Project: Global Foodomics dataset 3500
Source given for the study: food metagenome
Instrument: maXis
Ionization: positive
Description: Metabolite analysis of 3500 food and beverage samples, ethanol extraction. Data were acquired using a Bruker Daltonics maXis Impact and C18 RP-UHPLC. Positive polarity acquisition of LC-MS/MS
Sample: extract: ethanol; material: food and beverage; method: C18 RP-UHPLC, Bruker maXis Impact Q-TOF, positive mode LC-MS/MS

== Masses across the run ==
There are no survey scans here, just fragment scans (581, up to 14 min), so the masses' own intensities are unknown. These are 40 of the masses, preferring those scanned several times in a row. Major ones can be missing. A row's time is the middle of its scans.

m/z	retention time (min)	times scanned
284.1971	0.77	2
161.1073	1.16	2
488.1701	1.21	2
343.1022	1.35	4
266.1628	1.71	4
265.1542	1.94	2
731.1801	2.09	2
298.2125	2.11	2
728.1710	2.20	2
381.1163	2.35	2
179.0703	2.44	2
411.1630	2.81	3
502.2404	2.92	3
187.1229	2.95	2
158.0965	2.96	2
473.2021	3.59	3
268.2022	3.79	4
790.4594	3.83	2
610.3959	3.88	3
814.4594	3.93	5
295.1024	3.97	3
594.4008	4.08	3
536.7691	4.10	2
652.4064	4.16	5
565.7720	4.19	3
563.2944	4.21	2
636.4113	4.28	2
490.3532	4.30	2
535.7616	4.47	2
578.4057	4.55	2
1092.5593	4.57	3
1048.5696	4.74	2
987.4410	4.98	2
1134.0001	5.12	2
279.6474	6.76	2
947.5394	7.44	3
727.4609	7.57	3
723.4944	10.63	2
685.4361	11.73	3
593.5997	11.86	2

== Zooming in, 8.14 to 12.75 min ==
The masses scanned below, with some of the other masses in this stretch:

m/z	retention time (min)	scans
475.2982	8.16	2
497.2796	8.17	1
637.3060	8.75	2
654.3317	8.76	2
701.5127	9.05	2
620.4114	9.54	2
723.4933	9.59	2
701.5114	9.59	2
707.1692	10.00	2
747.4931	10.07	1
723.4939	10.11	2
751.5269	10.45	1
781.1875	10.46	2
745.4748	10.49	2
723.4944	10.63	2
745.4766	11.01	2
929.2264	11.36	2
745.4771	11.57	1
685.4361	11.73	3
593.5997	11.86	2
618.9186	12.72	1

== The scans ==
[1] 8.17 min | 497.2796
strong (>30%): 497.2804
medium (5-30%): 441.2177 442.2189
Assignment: [M+Na]+ of C28H43O4P; best candidate, uncertain: bis(2,4-ditert-butylphenyl) hydrogen phosphate, CC(C)(C)c1ccc(OP(=O)(O)Oc2ccc(C(C)(C)C)cc2C(C)(C)C)c(C(C)(C)C)c1. This ion alone may not settle the call. (p = 0.53).
Peak assignments:
  m/z 497.2804 C28H43NaO4P+ (precursor)
  m/z 441.2177 C24H35NaO4P+

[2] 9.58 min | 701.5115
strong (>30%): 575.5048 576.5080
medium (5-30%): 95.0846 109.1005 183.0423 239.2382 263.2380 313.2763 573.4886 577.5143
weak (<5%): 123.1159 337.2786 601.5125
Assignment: Tentatively 1-palmitoyl-2-linoleoyl-glycero-3-phosphoethanol, CCCCCC=CCC=CCCCCCCCC(=O)OC(COC(=O)CCCCCCCCCCCCCCC)COP(=O)(O)OCC or a related isomer (C39H73O8P, [M+H]+). (p = 0.55). Likely class: Glycerophospholipids.
Peak assignments:
  m/z 575.5048 C37H67O4+
  m/z 573.4886 C37H65O4+
  m/z 183.0423 C5H12O5P+
  m/z 123.1159 C9H15+
  m/z 109.1005 C8H13+
  m/z 95.0846 C7H11+

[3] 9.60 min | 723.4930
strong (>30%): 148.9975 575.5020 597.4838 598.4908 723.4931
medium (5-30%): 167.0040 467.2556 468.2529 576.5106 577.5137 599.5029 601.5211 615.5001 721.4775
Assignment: Comes out with scan 2, and together they fit one molecule, C39H73O8P, as [M+H]+ there and [M+Na]+ here. Going by this scan only: Tentatively CCCCCC=CCC=CCCCCCCCC(=O)OCC(COP(=O)(O)OCC)OC(=O)CCCCCCCCCCCCCCC or a related isomer (C39H73O8P, [M+Na]+). (p = 0.53). Likely class: Glycerophospholipids.
Peak assignments:
  m/z 723.4931 C39H73NaO8P+ (precursor)
  m/z 615.5001 C39H67O5+
  m/z 599.5029 C37H68NaO4+
  m/z 598.4908 C37H67NaO4+•
  m/z 148.9975 C2H7NaO4P+

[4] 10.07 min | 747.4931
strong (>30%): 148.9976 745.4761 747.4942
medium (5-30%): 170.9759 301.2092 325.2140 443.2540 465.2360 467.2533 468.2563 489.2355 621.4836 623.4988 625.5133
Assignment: Composition C41H73NaO8P+; not identified further. (p = 0.95). Likely class: Glycerophospholipids.
Peak assignments:
  m/z 747.4942 C41H73NaO8P+ (precursor)
  m/z 623.4988 C39H68NaO4+
  m/z 489.2355 C25H39NaO6P+
  m/z 467.2533 C23H41NaO6P+
  m/z 465.2360 C23H39NaO6P+
  m/z 148.9976 C2H7NaO4P+

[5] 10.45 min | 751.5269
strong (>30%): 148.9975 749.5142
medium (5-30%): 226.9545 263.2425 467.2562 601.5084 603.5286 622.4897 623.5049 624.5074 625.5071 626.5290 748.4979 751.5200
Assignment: C41H77NaO8P+; most likely C41H77O8P as [M+Na]+. No structure assigned. (p = 0.95). Likely class: Glycerophospholipids.
Peak assignments:
  m/z 148.9975 C2H7NaO4P+

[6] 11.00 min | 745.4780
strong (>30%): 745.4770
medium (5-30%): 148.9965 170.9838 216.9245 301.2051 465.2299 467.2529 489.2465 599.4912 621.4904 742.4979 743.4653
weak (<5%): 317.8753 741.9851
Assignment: Composition C41H71NaO8P+; not identified further. This scan alone may not settle the call.

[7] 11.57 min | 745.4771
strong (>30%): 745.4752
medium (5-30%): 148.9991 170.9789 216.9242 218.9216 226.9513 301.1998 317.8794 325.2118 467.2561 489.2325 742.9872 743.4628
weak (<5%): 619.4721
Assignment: Composition C41H71NaO8P+; not identified further. This scan alone may not settle the call.

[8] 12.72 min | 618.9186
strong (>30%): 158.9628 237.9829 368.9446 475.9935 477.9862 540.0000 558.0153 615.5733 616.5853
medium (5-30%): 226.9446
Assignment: Reads as inorganic or metal-containing ion. (p = 0.80)

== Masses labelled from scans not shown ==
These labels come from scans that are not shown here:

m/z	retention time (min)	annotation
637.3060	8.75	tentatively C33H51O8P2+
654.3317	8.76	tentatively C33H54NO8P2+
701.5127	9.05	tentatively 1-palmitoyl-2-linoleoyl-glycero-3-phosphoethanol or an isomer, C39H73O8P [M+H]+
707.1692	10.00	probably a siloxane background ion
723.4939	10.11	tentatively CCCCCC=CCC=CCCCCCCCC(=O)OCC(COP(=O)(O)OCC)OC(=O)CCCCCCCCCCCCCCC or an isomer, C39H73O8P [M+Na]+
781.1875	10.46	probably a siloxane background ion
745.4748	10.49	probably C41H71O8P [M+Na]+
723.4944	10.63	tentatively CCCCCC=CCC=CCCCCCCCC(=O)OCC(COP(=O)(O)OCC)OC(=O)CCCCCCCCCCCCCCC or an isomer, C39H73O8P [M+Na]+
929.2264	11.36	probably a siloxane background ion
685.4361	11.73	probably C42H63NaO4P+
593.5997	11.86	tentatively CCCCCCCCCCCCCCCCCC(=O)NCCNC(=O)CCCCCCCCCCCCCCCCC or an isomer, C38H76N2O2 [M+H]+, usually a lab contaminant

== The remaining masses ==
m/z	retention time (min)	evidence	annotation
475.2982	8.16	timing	probably [M+H]+ of the molecule that gives 497.2796 (C28H43O4P), usually a lab contaminant
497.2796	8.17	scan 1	tentatively bis(2,4-ditert-butylphenyl) hydrogen phosphate, C28H43O4P [M+Na]+, usually a lab contaminant
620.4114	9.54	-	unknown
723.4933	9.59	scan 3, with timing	tentatively CCCCCC=CCC=CCCCCCCCC(=O)OCC(COP(=O)(O)OCC)OC(=O)CCCCCCCCCCCCCCC or an isomer, C39H73O8P [M+Na]+, though it may just be [M+Na]+ of the molecule that gives 701.5114 (C39H73O8P)
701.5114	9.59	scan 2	tentatively 1-palmitoyl-2-linoleoyl-glycero-3-phosphoethanol or an isomer, C39H73O8P [M+H]+
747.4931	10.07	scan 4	C41H73NaO8P+
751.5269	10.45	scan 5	probably C41H77O8P [M+Na]+
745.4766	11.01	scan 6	probably C41H71NaO8P+
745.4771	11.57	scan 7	probably C41H71NaO8P+
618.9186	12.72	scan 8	probably an inorganic or metal-containing ion

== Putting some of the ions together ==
- At 8.17 min, 2 masses probably come from one molecule, tentatively bis(2,4-ditert-butylphenyl) hydrogen phosphate (C28H43O4P), usually a lab contaminant: 497.2796 [M+Na]+ and 475.2982 [M+H]+.